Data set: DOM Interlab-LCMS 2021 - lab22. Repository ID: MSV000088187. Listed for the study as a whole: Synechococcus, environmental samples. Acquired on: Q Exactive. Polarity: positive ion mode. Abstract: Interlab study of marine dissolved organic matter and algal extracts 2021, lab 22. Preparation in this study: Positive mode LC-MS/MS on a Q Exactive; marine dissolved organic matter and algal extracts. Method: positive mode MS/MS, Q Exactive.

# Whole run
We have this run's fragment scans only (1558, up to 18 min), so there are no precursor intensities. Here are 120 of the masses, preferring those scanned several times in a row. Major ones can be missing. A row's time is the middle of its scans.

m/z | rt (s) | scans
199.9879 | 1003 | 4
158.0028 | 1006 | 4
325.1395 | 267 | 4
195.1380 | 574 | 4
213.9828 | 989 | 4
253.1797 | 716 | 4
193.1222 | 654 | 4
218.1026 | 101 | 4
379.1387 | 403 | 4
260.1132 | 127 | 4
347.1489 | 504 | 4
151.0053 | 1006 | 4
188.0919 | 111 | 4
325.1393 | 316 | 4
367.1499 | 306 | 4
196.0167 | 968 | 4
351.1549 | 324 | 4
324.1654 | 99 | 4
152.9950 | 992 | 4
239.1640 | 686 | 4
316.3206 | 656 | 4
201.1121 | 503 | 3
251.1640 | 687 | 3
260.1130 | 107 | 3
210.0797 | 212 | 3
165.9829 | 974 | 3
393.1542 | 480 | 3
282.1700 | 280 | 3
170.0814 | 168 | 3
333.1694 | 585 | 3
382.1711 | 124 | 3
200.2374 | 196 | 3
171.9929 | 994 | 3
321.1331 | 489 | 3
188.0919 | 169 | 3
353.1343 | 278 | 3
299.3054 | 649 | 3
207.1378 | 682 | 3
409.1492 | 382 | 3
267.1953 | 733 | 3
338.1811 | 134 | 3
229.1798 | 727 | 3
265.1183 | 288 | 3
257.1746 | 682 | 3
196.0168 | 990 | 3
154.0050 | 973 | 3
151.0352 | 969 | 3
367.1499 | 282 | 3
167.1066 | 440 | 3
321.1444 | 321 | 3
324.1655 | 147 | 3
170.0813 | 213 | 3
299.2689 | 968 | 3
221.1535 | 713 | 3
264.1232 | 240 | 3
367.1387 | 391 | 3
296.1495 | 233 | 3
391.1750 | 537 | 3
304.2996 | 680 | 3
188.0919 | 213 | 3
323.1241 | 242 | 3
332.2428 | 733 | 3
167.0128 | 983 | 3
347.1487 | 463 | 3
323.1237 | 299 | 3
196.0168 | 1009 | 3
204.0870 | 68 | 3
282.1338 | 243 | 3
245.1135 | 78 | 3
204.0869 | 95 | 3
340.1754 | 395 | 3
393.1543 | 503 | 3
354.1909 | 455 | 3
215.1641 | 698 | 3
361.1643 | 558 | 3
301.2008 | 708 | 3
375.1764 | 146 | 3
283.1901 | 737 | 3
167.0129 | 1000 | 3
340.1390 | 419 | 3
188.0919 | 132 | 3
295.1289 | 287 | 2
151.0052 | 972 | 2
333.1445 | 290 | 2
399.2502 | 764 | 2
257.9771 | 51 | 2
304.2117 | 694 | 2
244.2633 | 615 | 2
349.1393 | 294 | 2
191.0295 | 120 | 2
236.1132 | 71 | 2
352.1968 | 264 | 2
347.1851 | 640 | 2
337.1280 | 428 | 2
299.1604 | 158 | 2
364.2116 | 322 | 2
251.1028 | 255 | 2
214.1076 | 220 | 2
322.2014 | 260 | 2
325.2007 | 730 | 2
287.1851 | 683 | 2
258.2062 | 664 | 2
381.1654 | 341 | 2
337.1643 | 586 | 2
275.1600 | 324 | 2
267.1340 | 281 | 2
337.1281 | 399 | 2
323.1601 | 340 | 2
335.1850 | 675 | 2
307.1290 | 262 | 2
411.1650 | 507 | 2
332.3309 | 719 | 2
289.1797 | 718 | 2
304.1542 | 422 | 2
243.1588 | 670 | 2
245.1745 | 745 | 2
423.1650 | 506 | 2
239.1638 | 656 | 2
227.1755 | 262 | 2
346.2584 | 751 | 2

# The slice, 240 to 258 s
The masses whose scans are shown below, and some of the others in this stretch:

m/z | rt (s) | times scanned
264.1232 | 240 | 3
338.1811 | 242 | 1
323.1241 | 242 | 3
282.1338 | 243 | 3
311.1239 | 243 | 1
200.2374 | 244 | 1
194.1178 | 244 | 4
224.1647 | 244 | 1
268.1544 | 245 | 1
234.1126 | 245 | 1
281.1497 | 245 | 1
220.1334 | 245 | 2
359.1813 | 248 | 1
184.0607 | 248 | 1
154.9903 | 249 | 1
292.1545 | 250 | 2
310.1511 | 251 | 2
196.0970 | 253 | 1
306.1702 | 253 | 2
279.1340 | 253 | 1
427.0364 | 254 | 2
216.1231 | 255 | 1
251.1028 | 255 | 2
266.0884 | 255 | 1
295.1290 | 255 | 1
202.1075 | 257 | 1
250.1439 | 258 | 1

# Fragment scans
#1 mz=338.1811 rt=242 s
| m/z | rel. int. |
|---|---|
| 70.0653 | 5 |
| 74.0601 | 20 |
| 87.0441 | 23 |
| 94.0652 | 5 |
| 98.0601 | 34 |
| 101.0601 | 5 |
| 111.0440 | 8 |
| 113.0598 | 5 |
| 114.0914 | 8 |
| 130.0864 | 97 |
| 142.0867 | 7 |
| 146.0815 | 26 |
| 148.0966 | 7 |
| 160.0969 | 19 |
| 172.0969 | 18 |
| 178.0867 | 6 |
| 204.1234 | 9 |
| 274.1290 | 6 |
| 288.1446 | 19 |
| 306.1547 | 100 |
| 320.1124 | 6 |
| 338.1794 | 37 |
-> Composition C14H28NO8+; not identified further.
Fragment ions:
  338.1794 precursor
  306.1547 C13H24NO7+ (loss of CH4O)
  288.1446 C13H22NO6+
  274.1290 C12H20NO6+
  204.1234 C9H18NO4+
  178.0867 C10H12NO2+
  172.0969 C8H14NO3+
  160.0969 C7H14NO3+
  148.0966 C6H14NO3+
  146.0815 C6H12NO3+
  142.0867 C7H12NO2+
  130.0864 C6H12NO2+
  114.0914 C6H12NO+
  113.0598 C6H9O2+
  111.0440 C6H7O2+
  101.0601 C5H9O2+
  98.0601 C5H8NO+
  94.0652 C6H8N+
  87.0441 C4H7O2+
  74.0601 C3H8NO+
  70.0653 C4H8N+

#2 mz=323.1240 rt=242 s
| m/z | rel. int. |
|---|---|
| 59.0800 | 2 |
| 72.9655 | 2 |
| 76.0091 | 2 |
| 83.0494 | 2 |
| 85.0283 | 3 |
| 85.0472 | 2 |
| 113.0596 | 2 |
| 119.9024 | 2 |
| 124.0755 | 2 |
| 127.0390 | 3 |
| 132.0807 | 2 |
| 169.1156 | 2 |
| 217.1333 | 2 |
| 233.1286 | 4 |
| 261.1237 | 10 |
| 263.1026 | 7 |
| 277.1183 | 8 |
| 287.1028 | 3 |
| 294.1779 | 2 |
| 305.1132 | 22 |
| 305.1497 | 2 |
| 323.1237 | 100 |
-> Likely formula C15H18N2O6 ([M+H]+, ion C15H19N2O6+).
Fragment ions:
  323.1237 precursor
  305.1132 C15H17N2O5+ (loss of H2O)
  287.1028 C15H15N2O4+ (loss of 2 H2O)
  277.1183 C14H17N2O4+ (loss of CH2O2)
  263.1026 C13H15N2O4+ (loss of C2H4O2)
  261.1237 C14H17N2O3+ (loss of CH2O3)
  233.1286 C13H17N2O2+ (loss of C2H2O4)
  217.1333 C13H17N2O+
  132.0807 C9H10N+
  127.0390 C6H7O3+
  124.0755 C7H10NO+
  113.0596 C6H9O2+
  85.0283 C4H5O2+
  83.0494 C5H7O+

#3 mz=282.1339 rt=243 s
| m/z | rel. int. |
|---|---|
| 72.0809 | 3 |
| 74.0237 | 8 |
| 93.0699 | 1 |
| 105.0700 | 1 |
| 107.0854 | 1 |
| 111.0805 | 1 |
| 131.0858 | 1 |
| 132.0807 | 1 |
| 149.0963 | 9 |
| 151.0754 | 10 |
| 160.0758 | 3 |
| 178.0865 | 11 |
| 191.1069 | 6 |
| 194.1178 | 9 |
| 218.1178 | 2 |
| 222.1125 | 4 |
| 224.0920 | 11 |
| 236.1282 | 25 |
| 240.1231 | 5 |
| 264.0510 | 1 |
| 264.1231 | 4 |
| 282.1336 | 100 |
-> Likely formula C14H19NO5 ([M+H]+, ion C14H20NO5+).
Possible structures for C14H19NO5 [M+H]+ (probability):
  CC(=O)C=CC=C(C)C1CNC(C(=O)O)C1CC(=O)O (in silico), p=0.22
  none of these, p=0.78
Fragment ions:
  282.1336 precursor
  264.1231 C14H18NO4+ (loss of H2O)
  240.1231 C12H18NO4+ (loss of C2H2O)
  236.1282 C13H18NO3+ (loss of CH2O2)
  224.0920 C11H14NO4+ (loss of C3H6O)
  222.1125 C12H16NO3+ (loss of C2H4O2)
  218.1178 C13H16NO2+ (loss of CH2O2 + H2O)
  194.1178 C11H16NO2+ (loss of C3H4O3)
  191.1069 C12H15O2+ (loss of C2H5NO3)
  178.0865 C10H12NO2+
  160.0758 C10H10NO+
  151.0754 C9H11O2+
  149.0963 C10H13O+
  132.0807 C9H10N+
  131.0858 C10H11+
  111.0805 C7H11O+
  107.0854 C8H11+
  105.0700 C8H9+
  93.0699 C7H9+
  74.0237 C2H4NO2+
  72.0809 C4H10N+

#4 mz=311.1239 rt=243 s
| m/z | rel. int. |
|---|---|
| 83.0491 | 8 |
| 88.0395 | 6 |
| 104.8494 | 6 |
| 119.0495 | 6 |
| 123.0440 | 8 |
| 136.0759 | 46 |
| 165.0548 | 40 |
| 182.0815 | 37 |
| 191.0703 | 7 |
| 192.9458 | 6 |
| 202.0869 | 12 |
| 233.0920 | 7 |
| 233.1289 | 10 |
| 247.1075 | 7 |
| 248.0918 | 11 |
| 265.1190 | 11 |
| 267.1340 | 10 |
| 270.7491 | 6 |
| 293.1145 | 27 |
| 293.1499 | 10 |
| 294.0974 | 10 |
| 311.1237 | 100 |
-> Tentatively Glutamyltyrosine, NC(CCC(=O)NC(Cc1ccc(O)cc1)C(=O)O)C(=O)O (C14H18N2O6, [M+H]+).
Possible structures for C14H18N2O6 [M+H]+ (probability):
  Glutamyltyrosine, NC(CCC(=O)NC(Cc1ccc(O)cc1)C(=O)O)C(=O)O, p=0.50
  NC(=O)CCC(NC(Cc1ccc(O)cc1)C(=O)O)C(=O)O, p=0.25
  alpha-Glutamyl-Tyrosine, NC(CCC(=O)O)C(=O)NC(Cc1ccc(O)cc1)C(=O)O, p=0.06
  none of these, p=0.19
Fragment ions:
  311.1237 precursor
  294.0974 C14H16NO6+ (loss of NH3)
  267.1340 C13H19N2O4+ (loss of CO2)
  265.1190 C13H17N2O4+ (loss of CH2O2)
  248.0918 C13H14NO4+ (loss of CH5NO2)
  247.1075 C13H15N2O3+ (loss of CH2O2 + H2O)
  233.1289 C13H17N2O2+ (loss of CH2O4)
  233.0920 C12H13N2O3+ (loss of C2H6O3)
  202.0869 C12H12NO2+
  191.0703 C11H11O3+
  182.0815 C9H12NO3+
  165.0548 C9H9O3+
  136.0759 C8H10NO+
  123.0440 C7H7O2+
  119.0495 C8H7O+
  88.0395 C3H6NO2+
  83.0491 C5H7O+

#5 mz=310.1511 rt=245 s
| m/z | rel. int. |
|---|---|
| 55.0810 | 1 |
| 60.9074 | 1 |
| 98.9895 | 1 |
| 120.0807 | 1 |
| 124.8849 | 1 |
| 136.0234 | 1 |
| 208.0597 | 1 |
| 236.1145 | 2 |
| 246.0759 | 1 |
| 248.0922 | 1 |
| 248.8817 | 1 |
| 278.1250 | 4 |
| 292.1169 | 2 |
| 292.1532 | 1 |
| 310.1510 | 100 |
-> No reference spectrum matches. No confident formula. Neutral losses: CH4O to 278.1250. Fragments with one fitting formula: 120.0807 C8H10N+.

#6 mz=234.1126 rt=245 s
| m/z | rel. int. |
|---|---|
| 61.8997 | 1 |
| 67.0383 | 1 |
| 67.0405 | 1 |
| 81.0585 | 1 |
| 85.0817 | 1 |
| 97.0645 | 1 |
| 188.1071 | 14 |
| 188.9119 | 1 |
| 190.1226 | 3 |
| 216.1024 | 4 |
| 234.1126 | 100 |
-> Composition C13H16NO3+; not identified further.
Fragment ions:
  234.1126 precursor
  216.1024 C13H14NO2+ (loss of H2O)
  190.1226 C12H16NO+ (loss of CO2)
  188.1071 C12H14NO+ (loss of CH2O2)
  97.0645 C6H9O+

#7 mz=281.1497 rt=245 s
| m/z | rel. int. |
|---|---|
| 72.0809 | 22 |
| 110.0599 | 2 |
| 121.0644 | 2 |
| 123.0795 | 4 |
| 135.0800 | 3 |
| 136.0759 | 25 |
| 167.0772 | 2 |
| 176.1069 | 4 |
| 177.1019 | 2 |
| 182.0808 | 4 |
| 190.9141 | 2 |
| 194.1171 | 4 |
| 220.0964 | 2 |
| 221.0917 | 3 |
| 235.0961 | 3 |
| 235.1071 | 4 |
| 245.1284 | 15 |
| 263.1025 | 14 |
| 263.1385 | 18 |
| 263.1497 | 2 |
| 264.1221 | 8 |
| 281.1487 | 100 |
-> Composition C14H21N2O4+; not identified further.
Fragment ions:
  281.1487 precursor
  264.1221 C14H18NO4+ (loss of NH3)
  263.1385 C14H19N2O3+ (loss of H2O)
  245.1284 C14H17N2O2+ (loss of 2 H2O)
  235.1071 C12H15N2O3+ (loss of C2H6O)
  235.0961 C13H15O4+ (loss of CH6N2)
  221.0917 C11H13N2O3+ (loss of C3H8O)
  220.0964 C12H14NO3+ (loss of C2H7NO)
  194.1171 C11H16NO2+ (loss of C3H5NO2)
  182.0808 C9H12NO3+ (loss of C5H9NO)
  177.1019 C10H13N2O+
  176.1069 C11H14NO+
  136.0759 C8H10NO+
  135.0800 C9H11O+
  121.0644 C8H9O+
  110.0599 C6H8NO+
  72.0809 C4H10N+

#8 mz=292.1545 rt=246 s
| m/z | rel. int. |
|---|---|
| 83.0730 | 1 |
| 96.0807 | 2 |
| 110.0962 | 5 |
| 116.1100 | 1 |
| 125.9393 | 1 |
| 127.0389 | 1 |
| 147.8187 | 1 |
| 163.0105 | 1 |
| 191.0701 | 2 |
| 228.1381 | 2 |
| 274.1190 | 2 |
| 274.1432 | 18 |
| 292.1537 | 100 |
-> Composition C16H22NO4+; not identified further.
Fragment ions:
  292.1537 precursor
  274.1432 C16H20NO3+ (loss of H2O)
  274.1190 C16H18O4+•
  228.1381 C15H18NO+ (loss of CH2O2 + H2O)
  191.0701 C11H11O3+
  127.0389 C6H7O3+
  110.0962 C7H12N+
  96.0807 C6H10N+

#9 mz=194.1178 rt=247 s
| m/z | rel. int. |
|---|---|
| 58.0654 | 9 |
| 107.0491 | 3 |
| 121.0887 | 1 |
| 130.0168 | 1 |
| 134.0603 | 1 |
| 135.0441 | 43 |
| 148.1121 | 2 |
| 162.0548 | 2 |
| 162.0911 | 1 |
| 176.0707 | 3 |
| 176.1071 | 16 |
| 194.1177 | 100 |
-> Composition C11H16NO2+; not identified further.
Fragment ions:
  194.1177 precursor
  176.1071 C11H14NO+ (loss of H2O)
  148.1121 C10H14N+ (loss of CH2O2)
  135.0441 C8H7O2+ (loss of C3H9N)
  107.0491 C7H7O+ (loss of C4H9NO)
  58.0654 C3H8N+

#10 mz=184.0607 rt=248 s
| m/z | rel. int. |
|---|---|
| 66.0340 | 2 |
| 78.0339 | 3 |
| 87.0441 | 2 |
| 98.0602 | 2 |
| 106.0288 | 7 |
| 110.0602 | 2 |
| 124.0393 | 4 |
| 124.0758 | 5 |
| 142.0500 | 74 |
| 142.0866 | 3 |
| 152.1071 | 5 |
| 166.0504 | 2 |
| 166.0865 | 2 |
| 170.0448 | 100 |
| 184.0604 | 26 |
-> Likely formula C8H9NO4 ([M+H]+, ion C8H10NO4+).
Possible structures for C8H9NO4 [M+H]+ (probability):
  methyl 5-(dihydroxymethyl)pyridine-2-carboxylate, COC(=O)c1ccc(C(O)O)cn1, p=0.16
  none of these, p=0.84
Fragment ions:
  184.0604 precursor
  170.0448 C7H8NO4+ (loss of CH2)
  142.0500 C6H8NO3+ (loss of C2H2O)
  124.0393 C6H6NO2+ (loss of C2H4O2)
  106.0288 C6H4NO+ (loss of C2H6O3)

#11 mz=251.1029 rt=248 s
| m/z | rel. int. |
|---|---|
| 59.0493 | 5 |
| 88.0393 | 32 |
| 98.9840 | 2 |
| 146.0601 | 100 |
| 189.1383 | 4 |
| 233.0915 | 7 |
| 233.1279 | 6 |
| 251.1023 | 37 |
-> Likely formula C12H14N2O4 ([M+H]+, ion C12H15N2O4+).
Possible structures for C12H14N2O4 [M+H]+ (probability):
  COC(=O)C(N)CC1(O)C(=O)Nc2ccccc21 (in silico), p=0.10
  none of these, p=0.90
Fragment ions:
  251.1023 precursor
  233.0915 C12H13N2O3+ (loss of H2O)
  146.0601 C9H8NO+
  88.0393 C3H6NO2+
  59.0493 C3H7O+

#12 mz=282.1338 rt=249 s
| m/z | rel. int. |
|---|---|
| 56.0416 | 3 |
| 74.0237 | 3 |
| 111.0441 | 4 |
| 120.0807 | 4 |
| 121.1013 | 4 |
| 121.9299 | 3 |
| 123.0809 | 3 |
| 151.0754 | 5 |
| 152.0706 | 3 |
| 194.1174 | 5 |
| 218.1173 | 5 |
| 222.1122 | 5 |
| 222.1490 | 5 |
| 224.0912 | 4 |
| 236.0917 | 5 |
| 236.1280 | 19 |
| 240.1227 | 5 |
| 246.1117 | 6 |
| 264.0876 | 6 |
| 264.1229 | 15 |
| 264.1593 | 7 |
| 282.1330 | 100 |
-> Tentatively CC(=O)CC(C)NC(Cc1ccc(O)c(O)c1)C(=O)O (C14H19NO5, [M+H]+). Likely class: Carboxylic acids and derivatives.
Possible structures for C14H19NO5 [M+H]+ (probability):
  CC(=O)CC(C)NC(Cc1ccc(O)c(O)c1)C(=O)O, p=0.69
  CC(C)C(NC(Cc1ccc(O)cc1)C(=O)O)C(=O)O, p=0.08
  none of these, p=0.23
Fragment ions:
  282.1330 precursor
  264.1229 C14H18NO4+ (loss of H2O)
  246.1117 C14H16NO3+ (loss of 2 H2O)
  240.1227 C12H18NO4+ (loss of C2H2O)
  236.1280 C13H18NO3+ (loss of CH2O2)
  236.0917 C12H14NO4+ (loss of C2H6O)
  224.0912 C11H14NO4+ (loss of C3H6O)
  222.1122 C12H16NO3+ (loss of C2H4O2)
  218.1173 C13H16NO2+ (loss of CH2O2 + H2O)
  194.1174 C11H16NO2+ (loss of C3H4O3)
  152.0706 C8H10NO2+
  151.0754 C9H11O2+
  123.0809 C8H11O+
  121.1013 C9H13+
  120.0807 C8H10N+
  111.0441 C6H7O2+
  74.0237 C2H4NO2+

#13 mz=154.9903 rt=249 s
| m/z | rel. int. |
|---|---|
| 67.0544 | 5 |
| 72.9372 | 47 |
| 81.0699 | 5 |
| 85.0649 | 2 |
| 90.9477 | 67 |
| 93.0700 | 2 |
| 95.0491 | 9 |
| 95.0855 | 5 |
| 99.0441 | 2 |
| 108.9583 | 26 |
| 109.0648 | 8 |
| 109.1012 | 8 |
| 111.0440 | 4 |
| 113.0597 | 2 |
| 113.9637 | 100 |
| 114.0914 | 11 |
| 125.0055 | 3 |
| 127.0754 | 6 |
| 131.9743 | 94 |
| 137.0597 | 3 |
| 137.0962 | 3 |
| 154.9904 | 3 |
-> Reads as inorganic or metal-containing ion.

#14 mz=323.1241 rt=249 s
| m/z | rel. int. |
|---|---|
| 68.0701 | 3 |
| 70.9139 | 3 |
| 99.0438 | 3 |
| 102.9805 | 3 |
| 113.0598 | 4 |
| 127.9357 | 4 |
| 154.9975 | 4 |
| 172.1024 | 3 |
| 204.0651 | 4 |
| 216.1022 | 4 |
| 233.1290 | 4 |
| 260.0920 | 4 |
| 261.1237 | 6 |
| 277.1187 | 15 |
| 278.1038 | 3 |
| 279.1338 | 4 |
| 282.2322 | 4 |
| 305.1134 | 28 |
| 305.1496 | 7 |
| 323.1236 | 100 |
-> Best ion formula, uncertain: C15H19N2O6+.
Fragment ions:
  323.1236 precursor
  305.1134 C15H17N2O5+ (loss of H2O)
  279.1338 C14H19N2O4+ (loss of CO2)
  277.1187 C14H17N2O4+ (loss of CH2O2)
  261.1237 C14H17N2O3+ (loss of CH2O3)
  260.0920 C14H14NO4+ (loss of CH5NO2)
  233.1290 C13H17N2O2+ (loss of C2H2O4)
  216.1022 C13H14NO2+
  204.0651 C11H10NO3+
  113.0598 C6H9O2+
  99.0438 C5H7O2+

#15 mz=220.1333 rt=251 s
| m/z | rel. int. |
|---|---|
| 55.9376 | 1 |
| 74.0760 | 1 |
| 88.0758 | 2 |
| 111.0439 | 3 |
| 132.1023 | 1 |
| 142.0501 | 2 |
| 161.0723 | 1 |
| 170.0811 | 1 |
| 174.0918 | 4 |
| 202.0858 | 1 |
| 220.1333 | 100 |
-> Composition C13H18NO2+; not identified further.
Possible structures for C13H17NO2 [M+H]+ (probability):
  ethyl (E)-3-[4-(dimethylamino)phenyl]prop-2-enoate, CCOC(=O)C=Cc1ccc(N(C)C)cc1, p=0.11
  none of these, p=0.89
Fragment ions:
  220.1333 precursor
  174.0918 C11H12NO+ (loss of C2H6O)
  132.1023 C6H14NO2+ (loss of C7H4)
  111.0439 C6H7O2+
  88.0758 C4H10NO+

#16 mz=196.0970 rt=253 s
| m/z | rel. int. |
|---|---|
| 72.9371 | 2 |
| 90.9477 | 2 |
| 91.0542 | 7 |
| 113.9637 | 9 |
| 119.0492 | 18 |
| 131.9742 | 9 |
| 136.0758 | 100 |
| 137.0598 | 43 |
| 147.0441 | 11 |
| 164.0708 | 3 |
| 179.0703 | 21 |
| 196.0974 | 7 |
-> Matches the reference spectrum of Tyrosine methyl ester. Formula C10H13NO3, ion [M+H]+, structure COC(=O)C(N)Cc1ccc(O)cc1.
Fragment ions:
  196.0974 precursor
  179.0703 C10H11O3+ (loss of NH3)
  147.0441 C9H7O2+
  137.0598 C8H9O2+ (loss of C2H5NO)
  136.0758 C8H10NO+ tyrosine immonium
  119.0492 C8H7O+ (loss of C2H7NO2)
  91.0542 C7H7+ benzyl/tropylium

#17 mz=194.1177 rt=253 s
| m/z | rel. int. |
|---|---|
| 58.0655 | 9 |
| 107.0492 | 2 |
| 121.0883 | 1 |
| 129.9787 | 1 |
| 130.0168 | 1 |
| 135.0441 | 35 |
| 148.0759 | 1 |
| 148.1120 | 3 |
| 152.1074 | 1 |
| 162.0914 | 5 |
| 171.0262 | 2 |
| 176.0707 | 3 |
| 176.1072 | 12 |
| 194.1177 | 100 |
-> Likely formula C11H16NO2 ([M]+, ion C11H16NO2+).
Possible structures for C11H16NO2 [M]+ (probability):
  (4-carboxyphenyl)methyl-trimethylazanium, C[N+](C)(C)Cc1ccc(C(=O)O)cc1, p=0.52
  (3-carboxyphenyl)methyl-trimethylazanium, C[N+](C)(C)Cc1cccc(C(=O)O)c1, p=0.06
  none of these, p=0.42
Fragment ions:
  194.1177 precursor
  176.1072 C11H14NO+ (loss of H2O)
  162.0914 C10H12NO+ (loss of CH4O)
  148.1120 C10H14N+ (loss of CH2O2)
  135.0441 C8H7O2+ (loss of C3H9N)
  107.0492 C7H7O+ (loss of C4H9NO)
  58.0655 C3H8N+

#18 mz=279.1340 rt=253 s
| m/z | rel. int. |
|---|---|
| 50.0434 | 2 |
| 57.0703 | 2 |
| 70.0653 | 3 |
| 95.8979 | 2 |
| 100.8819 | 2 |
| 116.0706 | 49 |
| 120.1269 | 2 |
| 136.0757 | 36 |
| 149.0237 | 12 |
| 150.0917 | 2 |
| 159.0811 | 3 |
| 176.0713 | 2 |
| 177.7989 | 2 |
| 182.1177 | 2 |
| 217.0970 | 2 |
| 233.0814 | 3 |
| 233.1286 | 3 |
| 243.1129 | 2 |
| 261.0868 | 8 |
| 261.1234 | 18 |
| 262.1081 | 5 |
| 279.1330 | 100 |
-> Likely formula C14H18N2O4 ([M+H]+, ion C14H19N2O4+).
Fragment ions:
  279.1330 precursor
  262.1081 C14H16NO4+ (loss of NH3)
  261.1234 C14H17N2O3+ (loss of H2O)
  243.1129 C14H15N2O2+ (loss of 2 H2O)
  233.1286 C13H17N2O2+ (loss of CH2O2)
  233.0814 C13H13O4+ (loss of CH6N2)
  217.0970 C12H13N2O2+ (loss of C2H6O2)
  182.1177 C10H16NO2+ (loss of C4H3NO2)
  176.0713 C10H10NO2+
  159.0811 C11H11O+
  150.0917 C9H12NO+
  149.0237 C8H5O3+
  136.0757 C8H10NO+
  116.0706 C5H10NO2+
  70.0653 C4H8N+

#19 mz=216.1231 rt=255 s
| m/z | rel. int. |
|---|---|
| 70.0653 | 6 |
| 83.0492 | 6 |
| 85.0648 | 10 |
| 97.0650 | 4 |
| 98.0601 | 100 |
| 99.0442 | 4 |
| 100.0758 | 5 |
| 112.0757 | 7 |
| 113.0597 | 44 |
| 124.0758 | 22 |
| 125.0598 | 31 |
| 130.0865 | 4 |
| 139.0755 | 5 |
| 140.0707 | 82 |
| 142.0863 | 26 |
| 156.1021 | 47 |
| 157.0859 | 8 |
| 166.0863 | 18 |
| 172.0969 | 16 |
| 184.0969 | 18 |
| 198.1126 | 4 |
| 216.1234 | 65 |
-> Composition C10H18NO4+; not identified further.
Fragment ions:
  216.1234 precursor
  184.0969 C9H14NO3+ (loss of CH4O)
  172.0969 C8H14NO3+ (loss of C2H4O)
  166.0863 C9H12NO2+
  157.0859 C8H13O3+ (loss of C2H5NO)
  156.1021 C8H14NO2+ (loss of C2H4O2)
  142.0863 C7H12NO2+ (loss of C3H6O2)
  140.0707 C7H10NO2+ (loss of C3H8O2)
  139.0755 C8H11O2+ (loss of C2H7NO2)
  125.0598 C7H9O2+ (loss of C3H9NO2)
  124.0758 C7H10NO+ (loss of C3H8O3)
  113.0597 C6H9O2+
  112.0757 C6H10NO+
  100.0758 C5H10NO+
  98.0601 C5H8NO+
  97.0650 C6H9O+
  85.0648 C5H9O+
  83.0492 C5H7O+
  70.0653 C4H8N+

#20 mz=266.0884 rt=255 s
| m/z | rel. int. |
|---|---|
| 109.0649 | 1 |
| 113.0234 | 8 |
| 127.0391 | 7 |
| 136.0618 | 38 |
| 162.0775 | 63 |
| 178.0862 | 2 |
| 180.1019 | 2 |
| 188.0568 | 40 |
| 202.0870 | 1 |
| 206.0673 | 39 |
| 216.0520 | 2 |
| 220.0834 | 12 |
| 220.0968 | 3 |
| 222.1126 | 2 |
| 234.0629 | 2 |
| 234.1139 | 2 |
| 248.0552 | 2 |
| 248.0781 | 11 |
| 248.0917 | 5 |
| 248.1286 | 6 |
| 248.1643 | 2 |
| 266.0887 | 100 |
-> Likely formula C10H11N5O4 ([M+H]+, ion C10H12N5O4+).
Fragment ions:
  266.0887 precursor
  248.0781 C10H10N5O3+ (loss of H2O)
  220.0834 C9H10N5O2+ (loss of CH2O2)
  206.0673 C8H8N5O2+ (loss of C2H4O2)
  188.0568 C8H6N5O+ (loss of C2H6O3)
  162.0775 C7H8N5+
  136.0618 C5H6N5+
  127.0391 C6H7O3+
  113.0234 C5H5O3+

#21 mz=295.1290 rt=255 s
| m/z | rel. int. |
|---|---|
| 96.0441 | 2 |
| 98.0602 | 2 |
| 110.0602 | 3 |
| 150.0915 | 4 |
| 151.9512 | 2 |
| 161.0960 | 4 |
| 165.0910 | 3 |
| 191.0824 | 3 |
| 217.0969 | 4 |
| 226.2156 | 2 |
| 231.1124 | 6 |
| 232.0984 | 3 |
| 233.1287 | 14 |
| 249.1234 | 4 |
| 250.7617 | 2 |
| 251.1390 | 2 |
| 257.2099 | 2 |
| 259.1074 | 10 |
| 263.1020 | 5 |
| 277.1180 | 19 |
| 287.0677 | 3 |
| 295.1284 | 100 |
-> Composition C14H19N2O5+; not identified further.
Fragment ions:
  295.1284 precursor
  277.1180 C14H17N2O4+ (loss of H2O)
  263.1020 C13H15N2O4+ (loss of CH4O)
  259.1074 C14H15N2O3+ (loss of 2 H2O)
  251.1390 C13H19N2O3+ (loss of CO2)
  249.1234 C13H17N2O3+ (loss of CH2O2)
  233.1287 C13H17N2O2+ (loss of CH2O3)
  231.1124 C13H15N2O2+ (loss of CH2O2 + H2O)
  217.0969 C12H13N2O2+ (loss of C2H6O3)
  191.0824 C10H11N2O2+
  165.0910 C10H13O2+
  161.0960 C11H13O+
  150.0915 C9H12NO+
  110.0602 C6H8NO+
  98.0602 C5H8NO+
  96.0441 C5H6NO+

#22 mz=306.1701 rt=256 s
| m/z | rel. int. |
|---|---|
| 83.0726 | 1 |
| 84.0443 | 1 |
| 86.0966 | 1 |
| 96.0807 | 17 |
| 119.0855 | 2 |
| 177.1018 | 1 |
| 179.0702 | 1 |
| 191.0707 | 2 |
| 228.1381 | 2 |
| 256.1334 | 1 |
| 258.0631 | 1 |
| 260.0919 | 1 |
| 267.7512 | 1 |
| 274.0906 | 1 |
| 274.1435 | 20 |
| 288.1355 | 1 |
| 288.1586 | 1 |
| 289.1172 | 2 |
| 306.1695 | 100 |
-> Likely formula C17H23NO4 ([M+H]+, ion C17H24NO4+).
Possible structures for C17H23NO4 [M+H]+ (probability):
  COC1CC=C2CCN3CCCC4(O)COC(=O)C=C4C23C1, p=0.19
  none of these, p=0.81
Fragment ions:
  306.1695 precursor
  288.1586 C17H22NO3+ (loss of H2O)
  274.1435 C16H20NO3+ (loss of CH4O)
  256.1334 C16H18NO2+
  228.1381 C15H18NO+ (loss of C2H6O3)
  191.0707 C11H11O3+
  179.0702 C10H11O3+
  119.0855 C9H11+
  96.0807 C6H10N+
  86.0966 C5H12N+
  84.0443 C4H6NO+

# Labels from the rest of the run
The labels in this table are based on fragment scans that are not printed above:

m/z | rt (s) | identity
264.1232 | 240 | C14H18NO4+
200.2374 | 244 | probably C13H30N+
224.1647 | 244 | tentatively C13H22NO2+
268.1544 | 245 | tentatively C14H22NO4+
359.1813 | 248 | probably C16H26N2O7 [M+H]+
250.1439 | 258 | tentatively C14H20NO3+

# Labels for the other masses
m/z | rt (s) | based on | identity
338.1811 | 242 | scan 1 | C14H28NO8+
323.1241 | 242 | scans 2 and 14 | probably C15H18N2O6 [M+H]+
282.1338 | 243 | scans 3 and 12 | tentatively CC(=O)CC(C)NC(Cc1ccc(O)c(O)c1)C(=O)O, C14H19NO5 [M+H]+
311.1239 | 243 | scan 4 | tentatively Glutamyltyrosine, C14H18N2O6 [M+H]+
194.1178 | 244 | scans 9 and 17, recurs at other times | probably C11H16NO2 [M]+ (perhaps background, or a peak's tail)
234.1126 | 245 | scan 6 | C13H16NO3+
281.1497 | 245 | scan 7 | C14H21N2O4+
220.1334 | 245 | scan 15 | C13H18NO2+
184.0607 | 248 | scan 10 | probably C8H9NO4 [M+H]+
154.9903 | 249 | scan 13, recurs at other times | probably an inorganic or metal-containing ion (perhaps background, or a peak's tail)
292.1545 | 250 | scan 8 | C16H22NO4+
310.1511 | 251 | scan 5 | unknown
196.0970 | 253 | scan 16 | putatively Tyrosine methyl ester, C10H13NO3 [M+H]+
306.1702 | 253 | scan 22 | probably C17H23NO4 [M+H]+
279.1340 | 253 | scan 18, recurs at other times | probably C14H18N2O4 [M+H]+ (perhaps background, or a peak's tail)
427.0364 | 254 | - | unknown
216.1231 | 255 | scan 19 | C10H18NO4+
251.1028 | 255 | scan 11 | probably C12H14N2O4 [M+H]+
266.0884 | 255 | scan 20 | probably C10H11N5O4 [M+H]+
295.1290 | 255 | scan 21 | C14H19N2O5+
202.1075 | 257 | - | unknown